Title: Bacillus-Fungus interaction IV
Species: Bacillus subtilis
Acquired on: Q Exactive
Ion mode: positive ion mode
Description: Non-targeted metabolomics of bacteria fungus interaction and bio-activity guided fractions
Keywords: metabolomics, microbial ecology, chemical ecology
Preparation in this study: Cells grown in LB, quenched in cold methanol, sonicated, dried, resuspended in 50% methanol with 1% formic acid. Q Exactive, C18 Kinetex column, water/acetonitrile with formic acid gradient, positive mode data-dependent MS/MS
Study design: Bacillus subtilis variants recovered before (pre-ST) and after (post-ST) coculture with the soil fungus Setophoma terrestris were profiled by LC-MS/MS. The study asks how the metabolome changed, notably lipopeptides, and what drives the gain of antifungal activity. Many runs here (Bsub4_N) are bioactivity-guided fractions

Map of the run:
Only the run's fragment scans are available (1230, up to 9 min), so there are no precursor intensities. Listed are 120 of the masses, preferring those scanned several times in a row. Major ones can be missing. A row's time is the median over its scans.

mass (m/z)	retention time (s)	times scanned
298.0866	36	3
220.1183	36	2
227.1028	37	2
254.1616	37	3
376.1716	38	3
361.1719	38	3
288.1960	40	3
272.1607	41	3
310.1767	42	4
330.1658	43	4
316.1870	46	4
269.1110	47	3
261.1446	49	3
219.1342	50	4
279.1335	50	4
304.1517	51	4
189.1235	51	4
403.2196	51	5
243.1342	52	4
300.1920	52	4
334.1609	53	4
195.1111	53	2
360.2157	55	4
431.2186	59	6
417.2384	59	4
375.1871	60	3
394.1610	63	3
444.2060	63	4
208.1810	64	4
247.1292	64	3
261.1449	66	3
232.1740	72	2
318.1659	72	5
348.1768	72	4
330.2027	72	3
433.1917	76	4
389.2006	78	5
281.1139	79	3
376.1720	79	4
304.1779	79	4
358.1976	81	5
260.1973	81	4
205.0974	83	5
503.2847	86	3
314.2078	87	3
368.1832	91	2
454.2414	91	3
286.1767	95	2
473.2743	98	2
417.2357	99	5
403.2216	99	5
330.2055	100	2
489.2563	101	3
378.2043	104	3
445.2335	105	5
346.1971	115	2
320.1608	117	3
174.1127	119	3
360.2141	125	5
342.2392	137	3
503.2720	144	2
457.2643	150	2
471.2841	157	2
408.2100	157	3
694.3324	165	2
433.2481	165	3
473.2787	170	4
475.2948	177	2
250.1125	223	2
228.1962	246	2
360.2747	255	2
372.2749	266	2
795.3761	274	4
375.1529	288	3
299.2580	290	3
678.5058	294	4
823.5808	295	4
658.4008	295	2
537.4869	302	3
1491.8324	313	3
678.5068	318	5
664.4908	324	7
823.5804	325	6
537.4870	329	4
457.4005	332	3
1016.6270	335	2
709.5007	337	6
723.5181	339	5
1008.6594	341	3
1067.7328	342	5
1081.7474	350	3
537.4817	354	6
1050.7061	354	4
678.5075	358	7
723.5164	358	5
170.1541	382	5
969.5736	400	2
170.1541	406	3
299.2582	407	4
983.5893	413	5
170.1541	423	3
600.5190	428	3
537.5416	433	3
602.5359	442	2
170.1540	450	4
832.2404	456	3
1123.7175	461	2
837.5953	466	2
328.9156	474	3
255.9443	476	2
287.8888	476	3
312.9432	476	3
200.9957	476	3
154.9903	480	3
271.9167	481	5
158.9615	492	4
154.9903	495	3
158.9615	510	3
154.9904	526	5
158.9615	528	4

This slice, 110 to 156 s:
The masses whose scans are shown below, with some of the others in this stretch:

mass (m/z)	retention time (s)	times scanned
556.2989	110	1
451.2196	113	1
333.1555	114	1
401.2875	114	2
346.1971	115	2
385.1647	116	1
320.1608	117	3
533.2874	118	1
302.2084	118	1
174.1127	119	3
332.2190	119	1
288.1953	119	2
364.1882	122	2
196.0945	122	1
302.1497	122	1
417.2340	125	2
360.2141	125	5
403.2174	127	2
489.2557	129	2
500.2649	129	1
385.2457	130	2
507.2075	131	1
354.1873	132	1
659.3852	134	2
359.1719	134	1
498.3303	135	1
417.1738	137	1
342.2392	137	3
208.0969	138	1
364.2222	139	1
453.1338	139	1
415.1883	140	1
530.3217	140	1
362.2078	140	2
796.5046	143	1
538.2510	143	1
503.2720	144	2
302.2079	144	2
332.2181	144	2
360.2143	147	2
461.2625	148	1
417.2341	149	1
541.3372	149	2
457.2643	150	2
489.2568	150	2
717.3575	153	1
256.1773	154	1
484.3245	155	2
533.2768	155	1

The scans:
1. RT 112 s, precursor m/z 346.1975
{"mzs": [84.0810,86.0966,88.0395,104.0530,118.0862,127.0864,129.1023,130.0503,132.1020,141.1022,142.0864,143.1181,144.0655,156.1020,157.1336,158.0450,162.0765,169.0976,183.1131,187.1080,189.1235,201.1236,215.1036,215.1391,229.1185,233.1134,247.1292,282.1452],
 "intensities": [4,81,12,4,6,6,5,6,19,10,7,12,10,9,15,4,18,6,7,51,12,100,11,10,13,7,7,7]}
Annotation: Likely formula C15H27N3O6 ([M+H]+, ion C15H28N3O6+). (p = 0.95).
Chance of each structure for C15H27N3O6 [M+H]+: Val-Asp-Ile, CCC(C)C(NC(=O)C(CC(=O)O)NC(=O)C(N)C(C)C)C(=O)O 0.06; Asp-Val-Ile, CCC(C)C(NC(=O)C(NC(=O)C(N)CC(=O)O)C(C)C)C(=O)O 0.04; Leu-Asp-Val, CC(C)CC(N)C(=O)NC(CC(=O)O)C(=O)NC(C(=O)O)C(C)C 0.04; Val-Asp-Leu, CC(C)CC(NC(=O)C(CC(=O)O)NC(=O)C(N)C(C)C)C(=O)O 0.03; Asp-Val-Leu, CC(C)CC(NC(=O)C(NC(=O)C(N)CC(=O)O)C(C)C)C(=O)O 0.03; other 0.80
Peak assignments: 282.1452 C13H20N3O4+; 247.1292 C10H19N2O5+; 233.1134 C9H17N2O5+; 229.1185 C10H17N2O4+; 215.1391 C10H19N2O3+; 215.1036 C9H15N2O4+; 201.1236 C9H17N2O3+; 189.1235 C8H17N2O3+; 187.1080 C8H15N2O3+; 183.1131 C9H15N2O2+; 169.0976 C8H13N2O2+; 162.0765 C6H12NO4+; 158.0450 C6H8NO4+; 157.1336 C8H17N2O+; 156.1020 C8H14NO2+; 144.0655 C6H10NO3+; 143.1181 C7H15N2O+; 142.0864 C7H12NO2+; 141.1022 C7H13N2O+; 132.1020 C6H14NO2+; 130.0503 C5H8NO3+; 129.1023 C6H13N2O+; 127.0864 C6H11N2O+; 118.0862 C5H12NO2+; 88.0395 C3H6NO2+; 86.0966 C5H12N+; 84.0810 C5H10N+

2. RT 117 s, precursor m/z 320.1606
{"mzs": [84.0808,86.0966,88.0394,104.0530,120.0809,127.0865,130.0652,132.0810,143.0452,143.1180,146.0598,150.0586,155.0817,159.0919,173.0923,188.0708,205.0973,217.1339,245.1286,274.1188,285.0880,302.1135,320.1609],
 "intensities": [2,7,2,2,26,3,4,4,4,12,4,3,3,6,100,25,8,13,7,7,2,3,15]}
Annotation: Ion formula probably C16H22N3O4+. (p = 0.59).
Chance of each structure for C16H21N3O4 [M+H]+: Pro-Gly-Phe, O=C(CNC(=O)C1CCCN1)NC(Cc1ccccc1)C(=O)O 0.14; other 0.86
Peak assignments: 320.1609 C16H22N3O4+ precursor; 274.1188 C14H16N3O3+; 245.1286 C14H17N2O2+; 217.1339 C13H17N2O+; 205.0973 C11H13N2O2+; 188.0708 C11H10NO2+; 173.0923 C7H13N2O3+; 159.0919 C10H11N2+; 143.1180 C7H15N2O+; 143.0452 C5H7N2O3+; 132.0810 C9H10N+; 130.0652 C9H8N+; 120.0809 C8H10N+; 86.0966 C5H12N+

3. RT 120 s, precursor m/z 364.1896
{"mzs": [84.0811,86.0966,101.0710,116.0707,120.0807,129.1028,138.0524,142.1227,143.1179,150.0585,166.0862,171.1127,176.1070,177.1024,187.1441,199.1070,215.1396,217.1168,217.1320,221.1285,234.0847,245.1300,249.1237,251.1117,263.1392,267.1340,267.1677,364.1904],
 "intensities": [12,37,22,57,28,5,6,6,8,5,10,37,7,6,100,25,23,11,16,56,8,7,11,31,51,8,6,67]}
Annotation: Likely formula C15H29N3O5S ([M+H]+, ion C15H30N3O5S+). (p = 0.95).
Peak assignments: 364.1904 C15H30N3O5S+ precursor; 267.1340 C13H19N2O4+; 263.1392 C14H19N2O3+; 249.1237 C13H17N2O3+; 221.1285 C12H17N2O2+; 215.1396 C10H19N2O3+; 199.1070 C9H15N2O3+; 187.1441 C9H19N2O2+; 177.1024 C10H13N2O+; 176.1070 C11H14NO+; 171.1127 C8H15N2O2+; 166.0862 C9H12NO2+; 150.0585 C5H12NO2S+; 143.1179 C7H15N2O+; 142.1227 C8H16NO+; 129.1028 C6H13N2O+; 120.0807 C8H10N+; 116.0707 C5H10NO2+; 101.0710 C4H9N2O+; 86.0966 C5H12N+; 84.0811 C5H10N+

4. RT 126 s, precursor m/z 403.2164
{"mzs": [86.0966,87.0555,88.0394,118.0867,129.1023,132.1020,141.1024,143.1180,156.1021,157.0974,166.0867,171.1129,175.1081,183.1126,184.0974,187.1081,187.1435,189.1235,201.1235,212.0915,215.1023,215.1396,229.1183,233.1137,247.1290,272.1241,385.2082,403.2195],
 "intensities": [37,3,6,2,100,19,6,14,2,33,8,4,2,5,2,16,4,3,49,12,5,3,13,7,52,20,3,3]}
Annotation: Likely formula C17H30N4O7 ([M+H]+, ion C17H31N4O7+). (p = 0.98). Class: Polypeptides.
Peak assignments: 403.2195 C17H31N4O7+ precursor; 272.1241 C11H18N3O5+; 247.1290 C10H19N2O5+; 233.1137 C9H17N2O5+; 229.1183 C10H17N2O4+; 215.1023 C9H15N2O4+; 212.0915 C10H14NO4+; 201.1235 C9H17N2O3+; 187.1435 C9H19N2O2+; 187.1081 C8H15N2O3+; 183.1126 C9H15N2O2+; 171.1129 C8H15N2O2+; 166.0867 C9H12NO2+; 157.0974 C7H13N2O2+; 143.1180 C7H15N2O+; 141.1024 C7H13N2O+; 132.1020 C6H14NO2+; 129.1023 C6H13N2O+; 88.0394 C3H6NO2+; 86.0966 C5H12N+

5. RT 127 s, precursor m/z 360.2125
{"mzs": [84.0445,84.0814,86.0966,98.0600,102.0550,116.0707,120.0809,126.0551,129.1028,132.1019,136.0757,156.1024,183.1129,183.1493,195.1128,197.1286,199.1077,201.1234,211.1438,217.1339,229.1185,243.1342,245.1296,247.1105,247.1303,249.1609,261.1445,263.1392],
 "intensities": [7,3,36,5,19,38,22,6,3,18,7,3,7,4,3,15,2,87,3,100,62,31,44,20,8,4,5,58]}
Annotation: Likely formula C16H29N3O6 ([M+H]+, ion C16H30N3O6+). (p = 0.97).
Peak assignments: 263.1392 C14H19N2O3+; 261.1445 C11H21N2O5+; 249.1609 C14H21N2O2+; 245.1296 C14H17N2O2+; 243.1342 C11H19N2O4+; 229.1185 C10H17N2O4+; 217.1339 C13H17N2O+; 201.1234 C9H17N2O3+; 197.1286 C10H17N2O2+; 183.1493 C10H19N2O+; 183.1129 C9H15N2O2+; 136.0757 C8H10NO+; 132.1019 C6H14NO2+; 126.0551 C6H8NO2+; 120.0809 C8H10N+; 116.0707 C5H10NO2+; 102.0550 C4H8NO2+; 98.0600 C5H8NO+; 86.0966 C5H12N+; 84.0445 C4H6NO+

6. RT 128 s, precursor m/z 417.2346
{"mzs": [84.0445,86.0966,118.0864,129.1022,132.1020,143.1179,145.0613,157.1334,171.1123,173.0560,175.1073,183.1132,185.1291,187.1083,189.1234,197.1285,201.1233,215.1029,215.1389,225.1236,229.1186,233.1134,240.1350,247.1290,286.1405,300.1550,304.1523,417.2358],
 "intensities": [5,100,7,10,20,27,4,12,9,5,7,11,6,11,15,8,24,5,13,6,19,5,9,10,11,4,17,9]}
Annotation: Likely formula C18H32N4O7 ([M+H]+, ion C18H33N4O7+). (p = 0.96).
Peak assignments: 417.2358 C18H33N4O7+ precursor; 300.1550 C13H22N3O5+; 286.1405 C12H20N3O5+; 247.1290 C10H19N2O5+; 240.1350 C11H18N3O3+; 233.1134 C9H17N2O5+; 229.1186 C10H17N2O4+; 225.1236 C11H17N2O3+; 215.1389 C10H19N2O3+; 215.1029 C9H15N2O4+; 201.1233 C9H17N2O3+; 197.1285 C10H17N2O2+; 189.1234 C8H17N2O3+; 187.1083 C8H15N2O3+; 185.1291 C9H17N2O2+; 183.1132 C9H15N2O2+; 175.1073 C7H15N2O3+; 173.0560 C6H9N2O4+; 171.1123 C8H15N2O2+; 157.1334 C8H17N2O+; 145.0613 C5H9N2O3+; 143.1179 C7H15N2O+; 132.1020 C6H14NO2+; 129.1022 C6H13N2O+; 118.0864 C5H12NO2+; 86.0966 C5H12N+; 84.0445 C4H6NO+

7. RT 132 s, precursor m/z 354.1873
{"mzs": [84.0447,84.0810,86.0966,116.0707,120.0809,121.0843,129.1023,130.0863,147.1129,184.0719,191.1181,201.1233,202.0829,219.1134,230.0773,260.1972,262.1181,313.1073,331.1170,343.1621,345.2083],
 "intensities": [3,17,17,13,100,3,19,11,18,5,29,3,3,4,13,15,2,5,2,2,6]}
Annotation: Low-mass fragments fit 147.1129 C6H15N2O2+, 130.0863 C6H12NO2+, 129.1023 C6H13N2O+, 120.0809 C8H10N+, 116.0707 C5H10NO2+, 86.0966 C5H12N+, 84.0810 C5H10N+. Possible markers: 120.0809 (phenylalanine immonium), 84.0810 (lysine or pipecolate immonium). Candidate ion formulas, none certain: C13H28N3O8+, score 0.42. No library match.

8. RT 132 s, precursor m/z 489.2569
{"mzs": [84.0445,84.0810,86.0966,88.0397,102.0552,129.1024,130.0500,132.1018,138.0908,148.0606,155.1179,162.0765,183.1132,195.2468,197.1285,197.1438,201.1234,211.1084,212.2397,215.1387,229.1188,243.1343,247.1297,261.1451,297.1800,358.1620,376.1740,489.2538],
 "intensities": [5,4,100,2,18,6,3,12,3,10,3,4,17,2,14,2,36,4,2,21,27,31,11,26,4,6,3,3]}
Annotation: Likely formula C21H36N4O9 ([M+H]+, ion C21H37N4O9+). (p = 0.99).
Peak assignments: 489.2538 C21H37N4O9+ precursor; 358.1620 C15H24N3O7+; 297.1800 C15H25N2O4+; 261.1451 C11H21N2O5+; 247.1297 C10H19N2O5+; 243.1343 C11H19N2O4+; 229.1188 C10H17N2O4+; 215.1387 C10H19N2O3+; 201.1234 C9H17N2O3+; 197.1285 C10H17N2O2+; 183.1132 C9H15N2O2+; 148.0606 C5H10NO4+; 132.1018 C6H14NO2+; 129.1024 C6H13N2O+; 102.0552 C4H8NO2+; 86.0966 C5H12N+; 84.0445 C4H6NO+

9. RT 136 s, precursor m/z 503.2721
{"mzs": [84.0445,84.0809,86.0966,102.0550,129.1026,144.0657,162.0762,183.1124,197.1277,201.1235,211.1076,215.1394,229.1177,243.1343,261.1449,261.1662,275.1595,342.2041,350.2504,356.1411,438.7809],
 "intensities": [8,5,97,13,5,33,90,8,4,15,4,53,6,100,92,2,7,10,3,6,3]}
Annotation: Likely formula C22H38N4O9 ([M+H]+, ion C22H39N4O9+). (p = 0.98).
Peak assignments: 275.1595 C12H23N2O5+; 261.1449 C11H21N2O5+; 243.1343 C11H19N2O4+; 229.1177 C10H17N2O4+; 215.1394 C10H19N2O3+; 201.1235 C9H17N2O3+; 183.1124 C9H15N2O2+; 162.0762 C6H12NO4+; 144.0657 C6H10NO3+; 129.1026 C6H13N2O+; 102.0550 C4H8NO2+; 86.0966 C5H12N+; 84.0809 C5H10N+; 84.0445 C4H6NO+

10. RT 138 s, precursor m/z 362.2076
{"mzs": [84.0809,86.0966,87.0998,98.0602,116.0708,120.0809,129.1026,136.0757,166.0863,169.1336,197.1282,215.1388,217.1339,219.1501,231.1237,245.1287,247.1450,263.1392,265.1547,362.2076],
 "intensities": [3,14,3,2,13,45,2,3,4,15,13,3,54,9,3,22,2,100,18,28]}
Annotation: Likely formula C19H27N3O4 ([M+H]+, ion C19H28N3O4+). (p = 0.76).
Peak assignments: 362.2076 C19H28N3O4+ precursor; 265.1547 C14H21N2O3+; 263.1392 C14H19N2O3+; 245.1287 C14H17N2O2+; 219.1501 C13H19N2O+; 217.1339 C13H17N2O+; 197.1282 C10H17N2O2+; 169.1336 C9H17N2O+; 120.0809 C8H10N+; 116.0708 C5H10NO2+; 86.0966 C5H12N+

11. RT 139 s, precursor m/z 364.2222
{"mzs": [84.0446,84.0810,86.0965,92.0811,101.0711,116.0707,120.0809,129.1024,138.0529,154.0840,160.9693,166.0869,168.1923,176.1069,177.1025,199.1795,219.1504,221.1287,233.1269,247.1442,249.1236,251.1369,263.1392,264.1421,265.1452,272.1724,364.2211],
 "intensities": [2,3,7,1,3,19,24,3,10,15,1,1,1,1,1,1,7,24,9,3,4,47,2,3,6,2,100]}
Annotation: Likely diprotin A, CCC(C)C(N)C(=O)N1CCCC1C(=O)NC(C(=O)O)C(C)CC or a close isomer (C17H31N3O4, [M+Na]+). Another ion of the same compound would help confirm this. (p = 0.73).
Peak assignments: 364.2211 C17H31N3NaO4+ precursor; 263.1392 C14H19N2O3+; 251.1369 C11H20N2NaO3+; 247.1442 C14H19N2O2+; 233.1269 C11H18N2NaO2+; 221.1287 C12H17N2O2+; 219.1504 C13H19N2O+; 154.0840 C6H13NNaO2+; 138.0529 C5H9NNaO2+; 129.1024 C6H13N2O+; 120.0809 C8H10N+; 116.0707 C5H10NO2+; 101.0711 C4H9N2O+; 86.0965 C5H12N+; 84.0810 C5H10N+

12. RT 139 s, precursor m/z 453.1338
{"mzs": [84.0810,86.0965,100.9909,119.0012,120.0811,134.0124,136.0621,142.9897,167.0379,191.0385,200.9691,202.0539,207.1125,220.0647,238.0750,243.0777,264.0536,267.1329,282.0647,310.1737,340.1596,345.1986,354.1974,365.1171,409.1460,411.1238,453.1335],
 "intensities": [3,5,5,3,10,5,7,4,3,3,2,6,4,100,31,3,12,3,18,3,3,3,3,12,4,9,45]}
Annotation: Low-mass fragments fit 136.0621 C5H6N5+, 120.0811 C8H10N+, 86.0965 C5H12N+. No confident formula. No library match.

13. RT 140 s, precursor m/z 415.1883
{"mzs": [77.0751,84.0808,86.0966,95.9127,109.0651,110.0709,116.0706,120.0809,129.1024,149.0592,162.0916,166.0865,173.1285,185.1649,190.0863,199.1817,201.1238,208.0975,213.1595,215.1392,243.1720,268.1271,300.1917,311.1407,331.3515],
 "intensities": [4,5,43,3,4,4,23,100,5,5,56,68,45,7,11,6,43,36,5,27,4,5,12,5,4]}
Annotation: Ion formula probably C22H27N2O6+. Another ion of the same compound would help confirm this. (p = 0.56).
Peak assignments: 311.1407 C18H19N2O3+; 215.1392 C10H19N2O3+; 213.1595 C11H21N2O2+; 208.0975 C11H14NO3+; 201.1238 C9H17N2O3+; 190.0863 C11H12NO2+; 185.1649 C10H21N2O+; 173.1285 C8H17N2O2+; 166.0865 C9H12NO2+; 162.0916 C10H12NO+; 149.0592 C9H9O2+; 129.1024 C6H13N2O+; 120.0809 C8H10N+; 116.0706 C5H10NO2+; 86.0966 C5H12N+; 84.0808 C5H10N+

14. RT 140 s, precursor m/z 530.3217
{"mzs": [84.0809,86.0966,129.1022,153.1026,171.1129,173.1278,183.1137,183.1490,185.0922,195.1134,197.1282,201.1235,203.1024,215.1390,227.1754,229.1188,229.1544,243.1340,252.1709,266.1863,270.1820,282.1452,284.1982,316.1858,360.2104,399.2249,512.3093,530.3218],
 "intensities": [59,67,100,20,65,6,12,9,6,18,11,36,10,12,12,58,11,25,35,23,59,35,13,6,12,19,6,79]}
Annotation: Likely formula C24H43N5O8 ([M+H]+, ion C24H44N5O8+). This scan alone may not settle the call. (p = 0.77).
Peak assignments: 530.3218 C24H44N5O8+ precursor; 512.3093 C24H42N5O7+; 399.2249 C18H31N4O6+; 360.2104 C11H30N5O8+; 316.1858 C14H26N3O5+; 282.1452 C13H20N3O4+; 270.1820 C13H24N3O3+; 266.1863 C14H24N3O2+; 252.1709 C13H22N3O2+; 243.1340 C11H19N2O4+; 229.1544 C11H21N2O3+; 229.1188 C10H17N2O4+; 227.1754 C12H23N2O2+; 215.1390 C10H19N2O3+; 203.1024 C8H15N2O4+; 201.1235 C9H17N2O3+; 197.1282 C10H17N2O2+; 195.1134 C10H15N2O2+; 185.0922 C8H13N2O3+; 183.1490 C10H19N2O+; 183.1137 C9H15N2O2+; 173.1278 C8H17N2O2+; 171.1129 C8H15N2O2+; 153.1026 C8H13N2O+; 129.1022 C6H13N2O+; 86.0966 C5H12N+; 84.0809 C5H10N+

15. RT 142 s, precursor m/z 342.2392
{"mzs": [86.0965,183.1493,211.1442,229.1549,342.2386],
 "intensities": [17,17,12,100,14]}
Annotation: Appears at about the same time as scan 11, and the two masses fit one molecule, C17H31N3O4, as [M+Na]+ there and [M+H]+ here. Putatively diprotin A (C17H31N3O4, [M+H]+): CCC(C)C(N)C(=O)N1CCCC1C(=O)NC(C(=O)O)C(C)CC A positional isomer or stereoisomer could give the same spectrum.
Peak assignments: 342.2386 C17H32N3O4+ precursor; 229.1549 C11H21N2O3+; 211.1442 C11H19N2O2+; 183.1493 C10H19N2O+; 86.0965 C5H12N+

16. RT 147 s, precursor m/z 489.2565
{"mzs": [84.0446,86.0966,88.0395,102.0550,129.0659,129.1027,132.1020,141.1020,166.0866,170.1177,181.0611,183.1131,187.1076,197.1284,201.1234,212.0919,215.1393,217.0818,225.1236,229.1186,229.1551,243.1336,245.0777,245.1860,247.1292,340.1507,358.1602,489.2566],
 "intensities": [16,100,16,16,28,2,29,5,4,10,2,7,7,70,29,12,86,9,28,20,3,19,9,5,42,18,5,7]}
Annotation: Likely formula C21H36N4O9 ([M+H]+, ion C21H37N4O9+). (p = 1.00).
Peak assignments: 489.2566 C21H37N4O9+ precursor; 358.1602 C15H24N3O7+; 340.1507 C15H22N3O6+; 247.1292 C10H19N2O5+; 245.1860 C12H25N2O3+; 245.0777 C9H13N2O6+; 243.1336 C11H19N2O4+; 229.1186 C10H17N2O4+; 225.1236 C11H17N2O3+; 217.0818 C8H13N2O5+; 215.1393 C10H19N2O3+; 212.0919 C10H14NO4+; 201.1234 C9H17N2O3+; 197.1284 C10H17N2O2+; 187.1076 C8H15N2O3+; 183.1131 C9H15N2O2+; 170.1177 C9H16NO2+; 166.0866 C9H12NO2+; 141.1020 C7H13N2O+; 132.1020 C6H14NO2+; 129.0659 C5H9N2O2+; 102.0550 C4H8NO2+; 88.0395 C3H6NO2+; 86.0966 C5H12N+; 84.0446 C4H6NO+

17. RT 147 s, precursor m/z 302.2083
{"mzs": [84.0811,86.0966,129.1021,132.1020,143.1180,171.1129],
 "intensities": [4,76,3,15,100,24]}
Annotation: Likely formula C14H27N3O4 ([M+H]+, ion C14H28N3O4+). (p = 0.98).
Chance of each structure for C14H27N3O4 [M+H]+: Gly-Ile-Ile, CCC(C)C(NC(=O)C(NC(=O)CN)C(C)CC)C(=O)O 0.17; Gly-Leu-Ile, CCC(C)C(NC(=O)C(CC(C)C)NC(=O)CN)C(=O)O 0.05; Gly-Ile-Leu, CCC(C)C(NC(=O)CN)C(=O)NC(CC(C)C)C(=O)O 0.04; other 0.74
Peak assignments: 171.1129 C8H15N2O2+; 143.1180 C7H15N2O+; 132.1020 C6H14NO2+; 86.0966 C5H12N+; 84.0811 C5H10N+

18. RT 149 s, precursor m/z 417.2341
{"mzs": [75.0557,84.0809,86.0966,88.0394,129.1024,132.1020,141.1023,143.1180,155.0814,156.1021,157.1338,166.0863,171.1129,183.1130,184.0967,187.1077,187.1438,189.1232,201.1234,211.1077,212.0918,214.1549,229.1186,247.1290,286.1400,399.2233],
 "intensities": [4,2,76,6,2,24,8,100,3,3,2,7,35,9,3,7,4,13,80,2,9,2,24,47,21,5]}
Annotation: Likely formula C18H32N4O7 ([M+H]+, ion C18H33N4O7+). (p = 1.00). Class: Polypeptides.
Peak assignments: 399.2233 C18H31N4O6+; 286.1400 C12H20N3O5+; 247.1290 C10H19N2O5+; 229.1186 C10H17N2O4+; 212.0918 C10H14NO4+; 201.1234 C9H17N2O3+; 189.1232 C8H17N2O3+; 187.1077 C8H15N2O3+; 183.1130 C9H15N2O2+; 171.1129 C8H15N2O2+; 166.0863 C9H12NO2+; 143.1180 C7H15N2O+; 141.1023 C7H13N2O+; 132.1020 C6H14NO2+; 88.0394 C3H6NO2+; 86.0966 C5H12N+; 75.0557 C2H7N2O+

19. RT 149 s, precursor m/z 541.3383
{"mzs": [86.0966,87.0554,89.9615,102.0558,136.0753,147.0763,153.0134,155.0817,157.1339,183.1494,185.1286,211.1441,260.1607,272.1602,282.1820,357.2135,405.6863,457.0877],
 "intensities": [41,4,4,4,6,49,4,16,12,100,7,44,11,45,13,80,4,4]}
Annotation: Likely formula C25H44N6O7 ([M+H]+, ion C25H45N6O7+). (p = 0.92). Class: Polypeptides.
Peak assignments: 357.2135 C16H29N4O5+; 282.1820 C14H24N3O3+; 272.1602 C12H22N3O4+; 260.1607 C11H22N3O4+; 211.1441 C11H19N2O2+; 185.1286 C9H17N2O2+; 183.1494 C10H19N2O+; 157.1339 C8H17N2O+; 155.0817 C7H11N2O2+; 147.0763 C5H11N2O3+; 136.0753 C8H10NO+; 102.0558 C4H8NO2+; 87.0554 C3H7N2O+; 86.0966 C5H12N+

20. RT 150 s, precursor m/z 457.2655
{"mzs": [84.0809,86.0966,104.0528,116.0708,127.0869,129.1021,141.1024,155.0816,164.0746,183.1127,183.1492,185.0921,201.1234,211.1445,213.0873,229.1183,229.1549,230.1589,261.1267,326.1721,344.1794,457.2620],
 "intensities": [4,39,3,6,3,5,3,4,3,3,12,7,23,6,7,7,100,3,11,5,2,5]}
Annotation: Likely formula C21H36N4O7 ([M+H]+, ion C21H37N4O7+). (p = 0.96). Class: Polypeptides.
Peak assignments: 457.2620 C21H37N4O7+ precursor; 326.1721 C15H24N3O5+; 229.1549 C11H21N2O3+; 229.1183 C10H17N2O4+; 213.0873 C9H13N2O4+; 211.1445 C11H19N2O2+; 201.1234 C9H17N2O3+; 185.0921 C8H13N2O3+; 183.1492 C10H19N2O+; 155.0816 C7H11N2O2+; 129.1021 C6H13N2O+; 116.0708 C5H10NO2+; 86.0966 C5H12N+; 84.0809 C5H10N+

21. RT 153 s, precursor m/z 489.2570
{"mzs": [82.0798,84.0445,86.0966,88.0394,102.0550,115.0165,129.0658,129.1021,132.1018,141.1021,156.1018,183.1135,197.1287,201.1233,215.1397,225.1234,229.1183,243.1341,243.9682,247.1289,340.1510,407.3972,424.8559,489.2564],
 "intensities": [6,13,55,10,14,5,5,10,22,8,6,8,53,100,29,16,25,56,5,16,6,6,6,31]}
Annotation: Likely formula C21H36N4O9 ([M+H]+, ion C21H37N4O9+). (p = 0.99).
Peak assignments: 489.2564 C21H37N4O9+ precursor; 340.1510 C15H22N3O6+; 247.1289 C10H19N2O5+; 243.1341 C11H19N2O4+; 229.1183 C10H17N2O4+; 225.1234 C11H17N2O3+; 215.1397 C10H19N2O3+; 201.1233 C9H17N2O3+; 197.1287 C10H17N2O2+; 183.1135 C9H15N2O2+; 156.1018 C8H14NO2+; 141.1021 C7H13N2O+; 132.1018 C6H14NO2+; 129.1021 C6H13N2O+; 129.0658 C5H9N2O2+; 102.0550 C4H8NO2+; 88.0394 C3H6NO2+; 86.0966 C5H12N+; 84.0445 C4H6NO+

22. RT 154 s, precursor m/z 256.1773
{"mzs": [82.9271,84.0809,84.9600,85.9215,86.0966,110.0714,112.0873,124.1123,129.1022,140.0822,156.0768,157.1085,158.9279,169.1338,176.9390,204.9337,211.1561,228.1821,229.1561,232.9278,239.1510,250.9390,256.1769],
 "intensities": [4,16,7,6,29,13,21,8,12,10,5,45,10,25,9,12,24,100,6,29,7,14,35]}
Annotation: Precursor loses CO to 228.1821, CH3NO to 211.1561. Low-mass fragments fit 169.1338 C9H17N2O+, 157.1085 C6H13N4O+, 140.0822 C6H10N3O+, 129.1022 C6H13N2O+, 124.1123 C8H14N+, 112.0873 C5H10N3+, 110.0714 C5H8N3+, 86.0966 C5H12N+, 84.0809 C5H10N+. Possible markers: 86.0966 (leucine or isoleucine immonium), 84.0809 (lysine or pipecolate immonium). Candidate ion formulas, none certain: C11H22N5O2+, score 0.49. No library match.

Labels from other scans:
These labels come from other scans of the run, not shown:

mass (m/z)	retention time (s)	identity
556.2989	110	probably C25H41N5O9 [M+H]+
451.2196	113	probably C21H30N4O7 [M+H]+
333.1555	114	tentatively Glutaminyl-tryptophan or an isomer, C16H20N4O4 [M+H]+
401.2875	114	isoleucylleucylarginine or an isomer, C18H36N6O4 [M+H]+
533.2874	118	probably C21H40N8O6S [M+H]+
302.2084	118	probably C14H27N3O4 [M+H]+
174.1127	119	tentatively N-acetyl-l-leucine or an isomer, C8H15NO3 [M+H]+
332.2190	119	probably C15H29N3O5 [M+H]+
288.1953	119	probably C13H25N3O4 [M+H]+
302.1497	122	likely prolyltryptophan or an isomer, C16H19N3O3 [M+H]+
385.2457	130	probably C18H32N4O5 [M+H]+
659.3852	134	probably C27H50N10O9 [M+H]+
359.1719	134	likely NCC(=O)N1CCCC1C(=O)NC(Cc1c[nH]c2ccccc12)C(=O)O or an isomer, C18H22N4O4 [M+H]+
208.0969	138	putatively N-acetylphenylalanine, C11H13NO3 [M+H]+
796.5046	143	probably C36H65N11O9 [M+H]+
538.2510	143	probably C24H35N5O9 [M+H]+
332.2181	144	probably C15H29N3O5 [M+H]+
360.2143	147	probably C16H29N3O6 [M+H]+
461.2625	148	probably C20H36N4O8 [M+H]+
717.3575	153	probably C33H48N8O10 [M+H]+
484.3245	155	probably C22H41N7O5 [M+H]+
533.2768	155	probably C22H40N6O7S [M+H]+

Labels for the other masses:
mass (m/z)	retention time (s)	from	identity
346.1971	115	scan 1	probably C15H27N3O6 [M+H]+
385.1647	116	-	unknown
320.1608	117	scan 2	tentatively C16H22N3O4+
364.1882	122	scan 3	probably C15H29N3O5S [M+H]+
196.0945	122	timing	probably [M+Na]+ of the molecule that gives 174.1127 (tentatively N-acetyl-l-leucine or an isomer)
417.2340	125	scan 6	probably C18H32N4O7 [M+H]+
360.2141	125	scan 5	probably C16H29N3O6 [M+H]+
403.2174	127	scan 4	probably C17H30N4O7 [M+H]+
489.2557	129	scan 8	probably C21H36N4O9 [M+H]+
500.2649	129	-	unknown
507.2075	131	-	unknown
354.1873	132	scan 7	unknown
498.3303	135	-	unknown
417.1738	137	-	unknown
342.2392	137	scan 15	putatively diprotin A or an isomer, C17H31N3O4 [M+H]+
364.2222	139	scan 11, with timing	probably [M+Na]+ of the molecule that gives 342.2392 (putatively diprotin A or an isomer)
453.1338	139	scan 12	unknown
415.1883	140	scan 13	tentatively C22H27N2O6+
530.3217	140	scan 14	probably C24H43N5O8 [M+H]+
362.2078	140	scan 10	probably C19H27N3O4 [M+H]+
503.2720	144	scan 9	probably C22H38N4O9 [M+H]+
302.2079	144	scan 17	probably C14H27N3O4 [M+H]+
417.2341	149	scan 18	probably C18H32N4O7 [M+H]+
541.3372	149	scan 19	probably C25H44N6O7 [M+H]+
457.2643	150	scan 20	probably C21H36N4O7 [M+H]+
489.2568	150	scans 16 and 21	probably C21H36N4O9 [M+H]+
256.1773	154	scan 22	unknown

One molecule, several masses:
- At 119 s, 2 masses probably come from one molecule, tentatively N-acetyl-l-leucine or an isomer (C8H15NO3): 174.1127 [M+H]+ and 196.0945 [M+Na]+.
- At 137 s, 2 masses probably come from one molecule, putatively diprotin A or an isomer (C17H31N3O4): 342.2392 [M+H]+ and 364.2222 [M+Na]+.